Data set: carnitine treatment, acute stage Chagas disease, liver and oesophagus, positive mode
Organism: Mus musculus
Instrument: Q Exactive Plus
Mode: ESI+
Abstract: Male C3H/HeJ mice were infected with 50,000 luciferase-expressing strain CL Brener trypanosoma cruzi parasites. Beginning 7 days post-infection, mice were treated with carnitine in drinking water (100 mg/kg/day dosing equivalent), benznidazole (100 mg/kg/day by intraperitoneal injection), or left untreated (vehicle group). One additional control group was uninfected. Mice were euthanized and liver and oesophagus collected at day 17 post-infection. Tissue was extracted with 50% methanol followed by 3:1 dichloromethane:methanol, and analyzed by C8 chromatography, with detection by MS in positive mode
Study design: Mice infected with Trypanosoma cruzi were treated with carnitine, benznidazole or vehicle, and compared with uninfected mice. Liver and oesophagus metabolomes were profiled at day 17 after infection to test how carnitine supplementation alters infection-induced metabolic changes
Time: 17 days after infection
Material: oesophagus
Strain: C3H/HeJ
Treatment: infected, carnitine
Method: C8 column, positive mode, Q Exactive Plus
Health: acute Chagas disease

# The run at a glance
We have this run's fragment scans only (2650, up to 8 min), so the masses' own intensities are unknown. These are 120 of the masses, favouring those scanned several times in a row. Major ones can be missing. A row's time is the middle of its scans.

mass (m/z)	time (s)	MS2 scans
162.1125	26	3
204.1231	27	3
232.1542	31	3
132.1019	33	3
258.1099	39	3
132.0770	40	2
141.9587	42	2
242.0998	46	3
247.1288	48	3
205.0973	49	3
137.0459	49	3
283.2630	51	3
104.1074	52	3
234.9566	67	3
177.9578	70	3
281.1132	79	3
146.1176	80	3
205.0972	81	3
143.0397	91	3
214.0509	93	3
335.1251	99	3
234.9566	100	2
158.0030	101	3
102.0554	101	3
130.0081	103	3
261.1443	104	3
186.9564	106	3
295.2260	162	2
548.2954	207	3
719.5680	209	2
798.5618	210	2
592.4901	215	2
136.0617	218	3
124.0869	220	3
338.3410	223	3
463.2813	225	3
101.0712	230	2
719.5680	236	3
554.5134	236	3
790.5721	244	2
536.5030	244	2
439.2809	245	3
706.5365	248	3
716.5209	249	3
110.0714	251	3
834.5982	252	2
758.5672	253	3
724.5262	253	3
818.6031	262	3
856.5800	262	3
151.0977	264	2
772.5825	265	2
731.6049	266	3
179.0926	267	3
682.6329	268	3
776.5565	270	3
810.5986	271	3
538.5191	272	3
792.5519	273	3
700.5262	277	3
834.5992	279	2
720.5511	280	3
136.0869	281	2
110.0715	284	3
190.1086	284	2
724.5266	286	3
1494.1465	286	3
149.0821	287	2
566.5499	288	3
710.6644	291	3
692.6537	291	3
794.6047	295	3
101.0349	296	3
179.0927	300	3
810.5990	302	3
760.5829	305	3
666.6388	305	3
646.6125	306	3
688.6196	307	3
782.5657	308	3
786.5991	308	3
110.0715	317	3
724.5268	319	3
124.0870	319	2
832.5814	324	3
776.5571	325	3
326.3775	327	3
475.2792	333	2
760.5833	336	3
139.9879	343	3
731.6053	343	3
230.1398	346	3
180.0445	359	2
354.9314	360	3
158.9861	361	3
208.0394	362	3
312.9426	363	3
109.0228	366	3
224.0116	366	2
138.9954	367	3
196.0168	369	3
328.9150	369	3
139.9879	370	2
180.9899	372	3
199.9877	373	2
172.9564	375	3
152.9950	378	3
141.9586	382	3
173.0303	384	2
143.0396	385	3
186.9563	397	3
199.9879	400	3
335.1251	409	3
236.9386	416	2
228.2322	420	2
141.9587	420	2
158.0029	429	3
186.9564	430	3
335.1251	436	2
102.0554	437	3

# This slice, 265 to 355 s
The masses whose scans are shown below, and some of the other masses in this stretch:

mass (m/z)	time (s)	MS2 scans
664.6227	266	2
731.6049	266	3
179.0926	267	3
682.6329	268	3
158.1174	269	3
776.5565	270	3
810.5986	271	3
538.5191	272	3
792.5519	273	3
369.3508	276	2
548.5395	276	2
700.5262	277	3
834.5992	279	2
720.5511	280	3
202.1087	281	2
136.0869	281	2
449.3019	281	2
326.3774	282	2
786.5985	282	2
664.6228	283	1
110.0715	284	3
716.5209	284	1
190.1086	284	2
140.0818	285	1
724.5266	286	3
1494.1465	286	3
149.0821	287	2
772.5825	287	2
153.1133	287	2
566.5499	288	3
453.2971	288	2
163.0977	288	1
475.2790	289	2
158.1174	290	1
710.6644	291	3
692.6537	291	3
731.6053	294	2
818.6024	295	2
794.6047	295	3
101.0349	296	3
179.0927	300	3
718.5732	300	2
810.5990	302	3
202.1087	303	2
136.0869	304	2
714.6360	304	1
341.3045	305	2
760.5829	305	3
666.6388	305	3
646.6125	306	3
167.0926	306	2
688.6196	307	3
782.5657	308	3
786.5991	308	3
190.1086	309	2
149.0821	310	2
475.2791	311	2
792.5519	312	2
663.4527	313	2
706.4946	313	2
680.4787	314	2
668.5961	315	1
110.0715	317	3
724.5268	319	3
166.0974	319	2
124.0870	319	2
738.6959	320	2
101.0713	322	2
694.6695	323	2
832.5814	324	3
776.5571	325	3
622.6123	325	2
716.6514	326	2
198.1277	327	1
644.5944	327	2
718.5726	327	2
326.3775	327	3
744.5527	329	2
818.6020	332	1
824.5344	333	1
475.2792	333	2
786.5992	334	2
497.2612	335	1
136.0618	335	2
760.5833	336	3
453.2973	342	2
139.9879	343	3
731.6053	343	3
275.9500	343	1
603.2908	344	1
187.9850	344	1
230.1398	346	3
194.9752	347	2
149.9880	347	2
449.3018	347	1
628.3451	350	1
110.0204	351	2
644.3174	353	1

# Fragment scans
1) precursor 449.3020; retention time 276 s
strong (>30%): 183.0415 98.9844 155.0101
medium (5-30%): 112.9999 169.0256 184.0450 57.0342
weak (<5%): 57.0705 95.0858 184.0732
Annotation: Tentatively the lipid LPA 20:0 (C23H47O7P, [M+H-H2O]+). Another ion of the same compound would help confirm this.
Peaks: m/z 183.0415 C5H12O5P+ | m/z 169.0256 C4H10O5P+ | m/z 155.0101 C3H8O5P+ | m/z 112.9999 CH6O4P+ | m/z 98.9844 H4O4P+ | m/z 57.0705 C4H9+ | m/z 57.0342 C3H5O+

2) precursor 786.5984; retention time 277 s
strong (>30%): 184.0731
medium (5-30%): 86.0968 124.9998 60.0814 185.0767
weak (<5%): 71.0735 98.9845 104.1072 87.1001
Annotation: phosphatidylcholine; PC 36:2; C44H84NO8P; [M+H]+.
Peaks: m/z 184.0731 C5H15NO4P+ | m/z 124.9998 C2H6O4P+ | m/z 86.0968 C5H12N+ | m/z 60.0814 C3H10N+

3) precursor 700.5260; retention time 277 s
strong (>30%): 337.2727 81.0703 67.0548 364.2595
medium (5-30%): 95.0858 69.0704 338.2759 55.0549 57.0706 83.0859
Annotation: Composition C39H75NO7P+; not identified further. Likely class: Glycerophospholipids.
Peaks: m/z 364.2595 C22H36O4+• | m/z 337.2727 C21H37O3+ | m/z 95.0858 C7H11+ | m/z 83.0859 C6H11+ | m/z 81.0703 C6H9+ | m/z 69.0704 C5H9+ | m/z 67.0548 C5H7+ | m/z 57.0706 C4H9+ | m/z 55.0549 C4H7+

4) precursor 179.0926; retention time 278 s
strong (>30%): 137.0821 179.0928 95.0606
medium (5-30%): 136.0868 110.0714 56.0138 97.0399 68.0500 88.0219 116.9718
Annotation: Composition C8H11N4O+; not identified further.
Peaks: m/z 179.0928 precursor | m/z 137.0821 C6H9N4+ (C2H2O lost) | m/z 136.0868 C7H10N3+ (HNCO lost) | m/z 110.0714 C5H8N3+ (C3H3NO lost) | m/z 97.0399 C4H5N2O+ (C4H6N2 lost) | m/z 95.0606 C5H7N2+ (C3H4N2O lost) | m/z 68.0500 C4H6N+ | m/z 56.0138 C2H2NO+

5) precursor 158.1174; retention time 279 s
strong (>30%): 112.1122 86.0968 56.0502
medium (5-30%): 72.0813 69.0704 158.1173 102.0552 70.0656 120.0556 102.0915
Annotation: C8H16NO2+; most likely C8H15NO2 as [M+H]+. No structure assigned.
Structure candidates for C8H15NO2 [M+H]+, most likely first: 2-(ethenylamino)-4-methylpentanoic acid, C=CNC(CC(C)C)C(=O)O 13% | 2-methyl-4-(2-methylpropyl)-1,3-oxazolidin-5-one, CC(C)CC1NC(C)OC1=O 4% | other 83%
Peaks: m/z 158.1173 precursor | m/z 112.1122 C7H14N+ (CH2O2 lost) | m/z 102.0915 C5H12NO+ (C3H4O lost) | m/z 102.0552 C4H8NO2+ (C4H8 lost) | m/z 86.0968 C5H12N+ (C3H4O2 lost) | m/z 72.0813 C4H10N+ (C4H6O2 lost) | m/z 70.0656 C4H8N+ (C4H8O2 lost) | m/z 69.0704 C5H9+ (C3H7NO2 lost) | m/z 56.0502 C3H6N+

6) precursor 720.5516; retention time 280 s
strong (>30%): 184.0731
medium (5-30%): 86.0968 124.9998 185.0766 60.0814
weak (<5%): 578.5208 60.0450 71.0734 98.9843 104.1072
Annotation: [M+H]+ of PC 31:0, C39H78NO8P (rule-based lipid annotation).
Peaks: m/z 184.0731 C5H15NO4P+ | m/z 124.9998 C2H6O4P+ | m/z 86.0968 C5H12N+ | m/z 60.0814 C3H10N+

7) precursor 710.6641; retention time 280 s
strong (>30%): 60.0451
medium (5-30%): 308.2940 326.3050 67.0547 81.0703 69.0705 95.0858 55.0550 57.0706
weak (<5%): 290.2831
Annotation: Composition C44H88NO5+; not identified further. Likely class: Sphingolipids.
Peaks: m/z 326.3050 C20H40NO2+ | m/z 308.2940 C20H38NO+ | m/z 95.0858 C7H11+ | m/z 81.0703 C6H9+ | m/z 69.0705 C5H9+ | m/z 67.0547 C5H7+ | m/z 60.0451 C2H6NO+ | m/z 57.0706 C4H9+ | m/z 55.0550 C4H7+

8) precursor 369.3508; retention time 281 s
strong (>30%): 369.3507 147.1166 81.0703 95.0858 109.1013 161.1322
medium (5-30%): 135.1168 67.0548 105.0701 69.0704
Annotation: Composition C27H45+; not identified further. Likely class: Steroids and steroid derivatives.
Peaks: m/z 369.3507 precursor | m/z 161.1322 C12H17+ | m/z 147.1166 C11H15+ | m/z 135.1168 C10H15+ | m/z 109.1013 C8H13+ | m/z 105.0701 C8H9+ | m/z 95.0858 C7H11+ | m/z 81.0703 C6H9+ | m/z 69.0704 C5H9+ | m/z 67.0548 C5H7+

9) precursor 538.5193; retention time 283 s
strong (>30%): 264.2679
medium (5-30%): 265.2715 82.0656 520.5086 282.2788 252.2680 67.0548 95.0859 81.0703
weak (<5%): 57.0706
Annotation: [M+H]+ of Cer 18:1;O2/16:0, C34H67NO3 (rule-based lipid annotation).
Peaks: m/z 520.5086 C34H66NO2+ (H2O lost) | m/z 282.2788 C18H36NO+ | m/z 264.2679 C18H34N+ | m/z 252.2680 C17H34N+ | m/z 95.0859 C7H11+ | m/z 82.0656 C5H8N+ | m/z 81.0703 C6H9+ | m/z 67.0548 C5H7+ | m/z 57.0706 C4H9+

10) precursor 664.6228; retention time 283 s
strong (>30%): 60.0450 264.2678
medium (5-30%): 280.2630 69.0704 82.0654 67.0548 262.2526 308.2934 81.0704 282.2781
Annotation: Composition C42H82NO4+; not identified further.
Peaks: m/z 282.2781 C18H36NO+ | m/z 280.2630 C18H34NO+ | m/z 264.2678 C18H34N+ | m/z 262.2526 C18H32N+ | m/z 82.0654 C5H8N+ | m/z 81.0704 C6H9+ | m/z 69.0704 C5H9+ | m/z 67.0548 C5H7+ | m/z 60.0450 C2H6NO+

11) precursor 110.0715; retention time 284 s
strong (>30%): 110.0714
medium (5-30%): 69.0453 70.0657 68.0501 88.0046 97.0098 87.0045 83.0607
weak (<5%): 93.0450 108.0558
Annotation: Composition C5H8N3+; not identified further.
Peaks: m/z 93.0450 C5H5N2+ (NH3 lost) | m/z 83.0607 C4H7N2+ (HCN lost) | m/z 70.0657 C4H8N+ (CN2 lost) | m/z 69.0453 C3H5N2+ (C2H3N lost) | m/z 68.0501 C4H6N+ (CH2N2 lost)

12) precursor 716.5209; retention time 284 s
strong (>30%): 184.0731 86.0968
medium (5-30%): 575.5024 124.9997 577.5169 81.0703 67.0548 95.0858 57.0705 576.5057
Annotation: Composition C39H75NO8P+; not identified further. Likely class: Glycerophospholipids.
Peaks: m/z 577.5169 C37H69O4+ | m/z 575.5024 C37H67O4+ | m/z 184.0731 C5H15NO4P+ | m/z 124.9997 C2H6O4P+ | m/z 95.0858 C7H11+ | m/z 86.0968 C5H12N+ | m/z 81.0703 C6H9+ | m/z 67.0548 C5H7+ | m/z 57.0705 C4H9+

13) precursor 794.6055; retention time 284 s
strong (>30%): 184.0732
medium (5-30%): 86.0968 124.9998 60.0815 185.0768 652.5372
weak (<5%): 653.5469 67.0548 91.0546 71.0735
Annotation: Level 3: PC O-38:5 | C46H84NO7P | [M+H]+. Sum composition; the individual chains are not resolved.
Peaks: m/z 184.0732 C5H15NO4P+ | m/z 124.9998 C2H6O4P+ | m/z 86.0968 C5H12N+ | m/z 60.0815 C3H10N+

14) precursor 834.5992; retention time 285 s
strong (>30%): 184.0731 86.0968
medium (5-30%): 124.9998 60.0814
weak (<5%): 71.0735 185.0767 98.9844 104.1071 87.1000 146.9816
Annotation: Lipid: PC 40:6 (C48H84NO8P, [M+H]+). Sum composition; the individual chains are not resolved.
Peaks: m/z 184.0731 C5H15NO4P+ | m/z 124.9998 C2H6O4P+ | m/z 86.0968 C5H12N+ | m/z 60.0814 C3H10N+

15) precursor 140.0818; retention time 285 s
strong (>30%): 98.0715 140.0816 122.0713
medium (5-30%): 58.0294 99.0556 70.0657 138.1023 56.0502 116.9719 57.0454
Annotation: Composition C6H10N3O+; not identified further.
Peaks: m/z 140.0816 precursor | m/z 122.0713 C6H8N3+ (H2O lost) | m/z 99.0556 C4H7N2O+ (C2H3N lost) | m/z 98.0715 C4H8N3+ (C2H2O lost) | m/z 70.0657 C4H8N+ (C2H2N2O lost) | m/z 58.0294 C2H4NO+ (C4H6N2 lost) | m/z 57.0454 C2H5N2+ (C4H5NO lost) | m/z 56.0502 C3H6N+ (C3H4N2O lost)

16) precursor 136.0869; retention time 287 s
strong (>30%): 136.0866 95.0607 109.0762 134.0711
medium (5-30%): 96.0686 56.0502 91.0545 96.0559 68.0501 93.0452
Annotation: Composition C7H10N3+; not identified further.
Peaks: m/z 136.0866 precursor | m/z 109.0762 C6H9N2+ (HCN lost) | m/z 96.0559 C4H6N3+ (C3H4 lost) | m/z 95.0607 C5H7N2+ (C2H3N lost) | m/z 93.0452 C5H5N2+ (C2H5N lost) | m/z 68.0501 C4H6N+ (C3H4N2 lost) | m/z 56.0502 C3H6N+ (C4H4N2 lost)

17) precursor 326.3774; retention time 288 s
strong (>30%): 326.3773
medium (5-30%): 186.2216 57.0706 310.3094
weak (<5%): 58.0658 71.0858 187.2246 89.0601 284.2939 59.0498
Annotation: [M]+ of C22H48N: Didecyl-dimethylammonium, CCCCCCCCCC[N+](C)(C)CCCCCCCCCC, or an isomer much like it. Likely class: Organonitrogen compounds.
Peaks: m/z 326.3773 precursor | m/z 186.2216 C12H28N+ | m/z 71.0858 C5H11+ | m/z 58.0658 C3H8N+ | m/z 57.0706 C4H9+

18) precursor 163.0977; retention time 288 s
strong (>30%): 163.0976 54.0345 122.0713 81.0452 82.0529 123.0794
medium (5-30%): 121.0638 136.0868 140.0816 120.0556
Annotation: Composition C8H11N4+; not identified further.
Peaks: m/z 163.0976 precursor | m/z 136.0868 C7H10N3+ (HCN lost) | m/z 123.0794 C6H9N3+• | m/z 122.0713 C6H8N3+ (C2H3N lost) | m/z 121.0638 C6H7N3+• | m/z 120.0556 C6H6N3+ (C2H5N lost) | m/z 81.0452 C4H5N2+ (C4H6N2 lost) | m/z 54.0345 C3H4N+

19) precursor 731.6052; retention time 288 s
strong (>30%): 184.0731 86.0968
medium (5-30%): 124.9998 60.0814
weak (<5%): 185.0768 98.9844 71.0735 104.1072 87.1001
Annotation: sphingomyelin; SM 36:1;O2; C41H83N2O6P; [M+H]+.
Peaks: m/z 184.0731 C5H15NO4P+ | m/z 124.9998 C2H6O4P+ | m/z 86.0968 C5H12N+ | m/z 60.0814 C3H10N+

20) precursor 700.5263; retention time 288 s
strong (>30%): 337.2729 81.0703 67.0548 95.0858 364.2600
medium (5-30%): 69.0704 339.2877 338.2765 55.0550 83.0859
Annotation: Composition C39H75NO7P+; not identified further. Likely class: Glycerophospholipids.
Peaks: m/z 364.2600 C18H39NO4P+ | m/z 337.2729 C21H37O3+ | m/z 95.0858 C7H11+ | m/z 83.0859 C6H11+ | m/z 81.0703 C6H9+ | m/z 69.0704 C5H9+ | m/z 67.0548 C5H7+ | m/z 55.0550 C4H7+

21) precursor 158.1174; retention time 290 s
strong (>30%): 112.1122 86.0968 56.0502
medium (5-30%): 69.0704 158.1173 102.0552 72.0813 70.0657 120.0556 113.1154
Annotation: C8H16NO2+; most likely C8H15NO2 as [M+H]+. No structure assigned.
Structure candidates for C8H15NO2 [M+H]+, most likely first: 2-(ethenylamino)-4-methylpentanoic acid, C=CNC(CC(C)C)C(=O)O 13% | 2-methyl-4-(2-methylpropyl)-1,3-oxazolidin-5-one, CC(C)CC1NC(C)OC1=O 4% | other 83%
Peaks: m/z 158.1173 precursor | m/z 112.1122 C7H14N+ (CH2O2 lost) | m/z 102.0552 C4H8NO2+ (C4H8 lost) | m/z 86.0968 C5H12N+ (C3H4O2 lost) | m/z 72.0813 C4H10N+ (C4H6O2 lost) | m/z 70.0657 C4H8N+ (C4H8O2 lost) | m/z 69.0704 C5H9+ (C3H7NO2 lost) | m/z 56.0502 C3H6N+

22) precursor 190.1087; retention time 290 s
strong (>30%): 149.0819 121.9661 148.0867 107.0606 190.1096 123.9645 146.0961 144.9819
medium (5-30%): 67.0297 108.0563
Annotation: Composition C9H12N5+; not identified further.
Peaks: m/z 190.1096 precursor | m/z 149.0819 C7H9N4+ (C2H3N lost) | m/z 148.0867 C8H10N3+ (CH2N2 lost) | m/z 108.0563 C5H6N3+ (C4H6N2 lost) | m/z 107.0606 C6H7N2+ (C3H5N3 lost) | m/z 67.0297 C3H3N2+

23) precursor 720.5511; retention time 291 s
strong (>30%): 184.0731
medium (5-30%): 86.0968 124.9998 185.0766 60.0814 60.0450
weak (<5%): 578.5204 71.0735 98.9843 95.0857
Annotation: PC 31:0, C39H78NO8P, [M+H]+; phosphatidylcholine by its class-specific fragments.
Peaks: m/z 184.0731 C5H15NO4P+ | m/z 124.9998 C2H6O4P+ | m/z 86.0968 C5H12N+ | m/z 60.0814 C3H10N+ | m/z 60.0450 C2H6NO+

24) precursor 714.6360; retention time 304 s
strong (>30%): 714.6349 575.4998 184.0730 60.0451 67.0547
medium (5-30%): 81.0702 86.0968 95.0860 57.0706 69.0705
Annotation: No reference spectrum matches. No formula scored well. Small ions: 95.0860 C7H11+, 86.0968 C5H12N+, 81.0702 C6H9+, 69.0705 C5H9+, 67.0547 C5H7+, 60.0451 C2H6NO+, 57.0706 C4H9+.

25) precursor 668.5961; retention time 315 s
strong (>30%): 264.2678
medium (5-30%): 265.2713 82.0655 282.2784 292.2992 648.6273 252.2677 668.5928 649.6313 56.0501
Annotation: Probably Cer 42:3;O2, C42H79NO3, as [M+Na]+. Another ion of the same compound would help confirm this.
Peaks: m/z 668.5928 precursor | m/z 282.2784 C18H36NO+ | m/z 252.2677 C17H34N+ | m/z 82.0655 C5H8N+ | m/z 56.0501 C3H6N+

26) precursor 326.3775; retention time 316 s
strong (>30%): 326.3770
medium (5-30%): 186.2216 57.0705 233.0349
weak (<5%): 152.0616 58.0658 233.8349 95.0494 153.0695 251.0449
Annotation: [M]+ of C22H48N: Didecyl-dimethylammonium, CCCCCCCCCC[N+](C)(C)CCCCCCCCCC, or an isomer much like it. Likely class: Organonitrogen compounds.
Peaks: m/z 326.3770 precursor | m/z 186.2216 C12H28N+ | m/z 58.0658 C3H8N+ | m/z 57.0705 C4H9+

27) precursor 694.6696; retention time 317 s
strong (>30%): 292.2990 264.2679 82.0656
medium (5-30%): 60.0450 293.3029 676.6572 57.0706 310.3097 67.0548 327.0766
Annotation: C44H88NO4+; most likely C44H87NO4 as [M+H]+. No structure assigned. Likely class: Sphingolipids.
Peaks: m/z 310.3097 C20H40NO+ | m/z 292.2990 C20H38N+ | m/z 264.2679 C18H34N+ | m/z 82.0656 C5H8N+ | m/z 67.0548 C5H7+ | m/z 60.0450 C2H6NO+ | m/z 57.0706 C4H9+

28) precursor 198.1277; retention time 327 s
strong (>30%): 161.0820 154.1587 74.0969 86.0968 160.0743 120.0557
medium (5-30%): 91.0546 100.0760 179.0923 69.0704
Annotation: Composition C14H16N+; not identified further. This scan alone may not settle the call. Much of the strong signal is not assigned to this ion.

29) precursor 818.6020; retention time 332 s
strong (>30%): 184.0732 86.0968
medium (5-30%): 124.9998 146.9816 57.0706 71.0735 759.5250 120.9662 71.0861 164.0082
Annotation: C48H85NO7P+; most likely C48H84NO7P as [M+H]+. No structure assigned. Likely class: Glycerophospholipids.
Peaks: m/z 184.0732 C5H15NO4P+ | m/z 124.9998 C2H6O4P+ | m/z 86.0968 C5H12N+ | m/z 71.0861 C5H11+ | m/z 57.0706 C4H9+

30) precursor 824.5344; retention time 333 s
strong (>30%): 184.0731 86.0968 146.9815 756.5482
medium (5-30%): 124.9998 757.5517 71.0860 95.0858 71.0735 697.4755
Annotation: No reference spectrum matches. No formula scored well. Small ions: 95.0858 C7H11+, 86.0968 C5H12N+, 71.0860 C5H11+.

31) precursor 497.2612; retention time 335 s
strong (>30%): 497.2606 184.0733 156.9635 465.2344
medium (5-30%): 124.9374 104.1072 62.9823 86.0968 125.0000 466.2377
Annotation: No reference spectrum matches. No formula scored well. Small ions: 104.1072 C5H14NO+, 86.0968 C5H12N+. Often a marker: 104.1072 (choline); isomers are possible.

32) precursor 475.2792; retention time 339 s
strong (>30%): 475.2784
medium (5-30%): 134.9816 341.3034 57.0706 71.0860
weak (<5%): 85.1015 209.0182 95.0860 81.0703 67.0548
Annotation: Likely CCCCCCCCCCCCCCCCCC(=O)OCC(O)COP(=O)(O)OC or a close isomer (C22H45O7P, [M+Na]+). Likely class: Glycerophospholipids.
Peaks: m/z 475.2784 precursor | m/z 209.0182 C4H11NaO6P+ | m/z 134.9816 CH5NaO4P+ | m/z 95.0860 C7H11+ | m/z 85.1015 C6H13+ | m/z 81.0703 C6H9+ | m/z 71.0860 C5H11+ | m/z 67.0548 C5H7+ | m/z 57.0706 C4H9+

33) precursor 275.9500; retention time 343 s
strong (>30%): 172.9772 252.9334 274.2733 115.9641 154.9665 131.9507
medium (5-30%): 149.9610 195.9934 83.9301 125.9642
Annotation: Likely inorganic or metal-containing ion.

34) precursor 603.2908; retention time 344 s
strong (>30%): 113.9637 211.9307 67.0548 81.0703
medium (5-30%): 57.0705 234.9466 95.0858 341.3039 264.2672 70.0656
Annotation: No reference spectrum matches. No formula scored well. Small ions: 95.0858 C7H11+, 81.0703 C6H9+, 70.0656 C4H8N+, 67.0548 C5H7+, 57.0705 C4H9+. Often a marker: 70.0656 (proline immonium); isomers are possible.

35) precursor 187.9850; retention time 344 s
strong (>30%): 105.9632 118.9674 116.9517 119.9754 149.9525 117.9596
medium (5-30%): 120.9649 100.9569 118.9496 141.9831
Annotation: Likely inorganic or metal-containing ion.

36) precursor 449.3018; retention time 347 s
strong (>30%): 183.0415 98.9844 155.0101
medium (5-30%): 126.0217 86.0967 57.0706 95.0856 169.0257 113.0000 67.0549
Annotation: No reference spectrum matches. No formula scored well. Small ions: 95.0856 C7H11+, 86.0967 C5H12N+, 67.0549 C5H7+, 57.0706 C4H9+.

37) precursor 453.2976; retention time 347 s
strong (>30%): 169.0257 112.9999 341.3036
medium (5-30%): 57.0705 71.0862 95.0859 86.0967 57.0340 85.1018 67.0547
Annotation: Tentatively CCCCCCCCCCCCCCCCCC(=O)OCC(O)COP(=O)(O)OC or a related isomer (C22H45O7P, [M+H]+). Likely class: Glycerophospholipids.
Peaks: m/z 169.0257 C4H10O5P+ | m/z 112.9999 CH6O4P+ | m/z 95.0859 C7H11+ | m/z 85.1018 C6H13+ | m/z 71.0862 C5H11+ | m/z 67.0547 C5H7+ | m/z 57.0705 C4H9+ | m/z 57.0340 C3H5O+

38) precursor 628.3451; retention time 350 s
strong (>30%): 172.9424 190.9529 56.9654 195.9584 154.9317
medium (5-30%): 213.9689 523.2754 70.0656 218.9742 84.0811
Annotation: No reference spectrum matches. No formula scored well. Small ions: 84.0811 C5H10N+, 70.0656 C4H8N+. Often a marker: 70.0656 (proline immonium); isomers are possible.

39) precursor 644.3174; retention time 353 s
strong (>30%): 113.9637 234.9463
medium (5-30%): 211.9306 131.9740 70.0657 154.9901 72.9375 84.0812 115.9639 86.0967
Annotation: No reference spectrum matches. No formula scored well. Small ions: 86.0967 C5H12N+, 84.0812 C5H10N+, 70.0657 C4H8N+. Often a marker: 70.0657 (proline immonium); isomers are possible.

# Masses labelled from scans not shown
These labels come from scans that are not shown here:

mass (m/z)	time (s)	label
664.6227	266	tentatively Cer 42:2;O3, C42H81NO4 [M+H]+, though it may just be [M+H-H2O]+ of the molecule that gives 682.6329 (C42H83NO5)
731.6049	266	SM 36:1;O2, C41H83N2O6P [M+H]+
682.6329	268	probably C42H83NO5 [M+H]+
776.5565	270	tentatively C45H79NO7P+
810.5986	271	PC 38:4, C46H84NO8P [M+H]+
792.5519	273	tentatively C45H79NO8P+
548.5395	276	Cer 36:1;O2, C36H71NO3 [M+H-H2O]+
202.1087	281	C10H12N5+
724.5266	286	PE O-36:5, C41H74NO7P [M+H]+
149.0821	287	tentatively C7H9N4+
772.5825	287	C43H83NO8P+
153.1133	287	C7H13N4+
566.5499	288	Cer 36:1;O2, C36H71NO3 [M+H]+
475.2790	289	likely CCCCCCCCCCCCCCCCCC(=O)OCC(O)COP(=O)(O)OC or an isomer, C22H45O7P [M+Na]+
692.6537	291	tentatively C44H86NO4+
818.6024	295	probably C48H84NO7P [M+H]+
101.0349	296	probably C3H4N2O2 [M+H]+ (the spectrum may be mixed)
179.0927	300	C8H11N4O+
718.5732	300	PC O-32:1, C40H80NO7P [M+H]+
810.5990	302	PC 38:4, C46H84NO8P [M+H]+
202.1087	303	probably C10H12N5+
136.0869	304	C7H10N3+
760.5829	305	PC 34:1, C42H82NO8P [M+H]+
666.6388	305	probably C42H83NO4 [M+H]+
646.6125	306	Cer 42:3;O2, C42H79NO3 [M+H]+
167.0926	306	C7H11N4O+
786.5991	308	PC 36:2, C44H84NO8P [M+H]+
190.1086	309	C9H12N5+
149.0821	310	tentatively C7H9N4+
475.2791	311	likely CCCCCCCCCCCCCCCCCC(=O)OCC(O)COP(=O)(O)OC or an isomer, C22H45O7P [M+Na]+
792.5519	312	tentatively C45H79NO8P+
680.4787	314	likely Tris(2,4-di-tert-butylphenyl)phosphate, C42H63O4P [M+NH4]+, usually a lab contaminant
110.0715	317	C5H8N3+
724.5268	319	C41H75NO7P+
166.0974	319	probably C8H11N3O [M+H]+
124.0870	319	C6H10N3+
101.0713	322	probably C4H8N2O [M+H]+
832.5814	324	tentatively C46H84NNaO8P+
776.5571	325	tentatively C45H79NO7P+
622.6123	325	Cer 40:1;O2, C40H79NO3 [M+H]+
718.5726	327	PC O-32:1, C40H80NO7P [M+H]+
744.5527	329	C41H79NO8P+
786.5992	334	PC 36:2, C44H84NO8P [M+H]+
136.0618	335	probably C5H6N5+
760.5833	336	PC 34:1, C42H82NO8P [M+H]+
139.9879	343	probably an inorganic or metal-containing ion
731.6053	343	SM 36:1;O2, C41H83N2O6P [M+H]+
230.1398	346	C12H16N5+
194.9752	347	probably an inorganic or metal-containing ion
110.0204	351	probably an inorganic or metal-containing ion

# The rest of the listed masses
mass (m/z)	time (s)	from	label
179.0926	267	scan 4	C8H11N4O+
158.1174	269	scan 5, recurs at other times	probably C8H15NO2 [M+H]+ (perhaps background, or a peak's tail)
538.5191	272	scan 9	Cer 18:1;O2/16:0, C34H67NO3 [M+H]+
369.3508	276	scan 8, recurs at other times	C27H45+ (perhaps background, or a peak's tail)
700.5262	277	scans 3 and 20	C39H75NO7P+
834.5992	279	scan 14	PC 40:6, C48H84NO8P [M+H]+
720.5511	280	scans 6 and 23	PC 31:0, C39H78NO8P [M+H]+
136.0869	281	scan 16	C7H10N3+
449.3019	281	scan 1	tentatively LPA 20:0, C23H47O7P [M+H-H2O]+
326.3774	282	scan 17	Didecyl-dimethylammonium or an isomer, C22H48N [M]+, usually a lab contaminant
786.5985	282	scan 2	PC 36:2, C44H84NO8P [M+H]+
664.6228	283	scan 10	C42H82NO4+
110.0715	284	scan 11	C5H8N3+
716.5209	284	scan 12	C39H75NO8P+
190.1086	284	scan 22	C9H12N5+
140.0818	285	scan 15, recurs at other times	C6H10N3O+ (perhaps background, or a peak's tail)
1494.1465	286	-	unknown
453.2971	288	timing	probably [M+H]+ of the molecule that gives 475.2790 (likely CCCCCCCCCCCCCCCCCC(=O)OCC(O)COP(=O)(O)OC or an isomer)
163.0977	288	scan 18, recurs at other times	C8H11N4+ (perhaps background, or a peak's tail)
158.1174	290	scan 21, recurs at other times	probably C8H15NO2 [M+H]+ (perhaps background, or a peak's tail)
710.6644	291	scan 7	C44H88NO5+
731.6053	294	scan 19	SM 36:1;O2, C41H83N2O6P [M+H]+
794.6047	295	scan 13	PC O-38:5, C46H84NO7P [M+H]+
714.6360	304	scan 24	unknown
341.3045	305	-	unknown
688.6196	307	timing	probably [M+Na]+ of the molecule that gives 666.6388 (C42H83NO4)
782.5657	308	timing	probably [M+Na]+ of the molecule that gives 760.5829 (PC 34:1)
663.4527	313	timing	probably [M+H]+ of the molecule that gives 680.4787 (likely Tris(2,4-di-tert-butylphenyl)phosphate), usually a lab contaminant
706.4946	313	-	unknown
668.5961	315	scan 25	likely Cer 42:3;O2, C42H79NO3 [M+Na]+
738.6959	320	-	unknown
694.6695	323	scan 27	probably C44H87NO4 [M+H]+
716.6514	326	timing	probably [M+Na]+ of the molecule that gives 694.6695 (C44H87NO4)
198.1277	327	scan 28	probably C14H16N+ (the spectrum may be mixed)
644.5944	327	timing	probably [M+Na]+ of the molecule that gives 622.6123 (Cer 40:1;O2)
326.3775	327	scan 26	Didecyl-dimethylammonium or an isomer, C22H48N [M]+, usually a lab contaminant
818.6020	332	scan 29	probably C48H84NO7P [M+H]+
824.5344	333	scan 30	unknown
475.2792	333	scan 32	likely CCCCCCCCCCCCCCCCCC(=O)OCC(O)COP(=O)(O)OC or an isomer, C22H45O7P [M+Na]+
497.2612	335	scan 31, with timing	probably [M+2Na-H]+ of the molecule that gives 475.2792 (likely CCCCCCCCCCCCCCCCCC(=O)OCC(O)COP(=O)(O)OC or an isomer)
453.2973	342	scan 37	tentatively CCCCCCCCCCCCCCCCCC(=O)OCC(O)COP(=O)(O)OC or an isomer, C22H45O7P [M+H]+
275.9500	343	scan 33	probably an inorganic or metal-containing ion
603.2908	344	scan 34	unknown
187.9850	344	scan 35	probably an inorganic or metal-containing ion
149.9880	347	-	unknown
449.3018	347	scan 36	unknown
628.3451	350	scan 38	unknown
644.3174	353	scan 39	unknown

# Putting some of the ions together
- At 289 s, 2 masses probably come from one molecule, likely CCCCCCCCCCCCCCCCCC(=O)OCC(O)COP(=O)(O)OC or an isomer (C22H45O7P): 475.2790 [M+Na]+ and 453.2971 [M+H]+.
- At 305 s, 2 masses probably come from one molecule, PC 34:1 (C42H82NO8P): 760.5829 [M+H]+ and 782.5657 [M+Na]+.
- At 305 s, 2 masses probably come from one molecule, C42H83NO4: 666.6388 [M+H]+ and 688.6196 [M+Na]+.
- At 314 s, 2 masses probably come from one molecule, likely Tris(2,4-di-tert-butylphenyl)phosphate (C42H63O4P), usually a lab contaminant: 680.4787 [M+NH4]+ and 663.4527 [M+H]+.
- At 323 s, 2 masses probably come from one molecule, C44H87NO4: 694.6695 [M+H]+ and 716.6514 [M+Na]+.
- At 325 s, 2 masses probably come from one molecule, Cer 40:1;O2 (C40H79NO3): 622.6123 [M+H]+ and 644.5944 [M+Na]+.
- At 333 s, 2 masses probably come from one molecule, likely CCCCCCCCCCCCCCCCCC(=O)OCC(O)COP(=O)(O)OC or an isomer (C22H45O7P): 475.2792 [M+Na]+ and 497.2612 [M+2Na-H]+.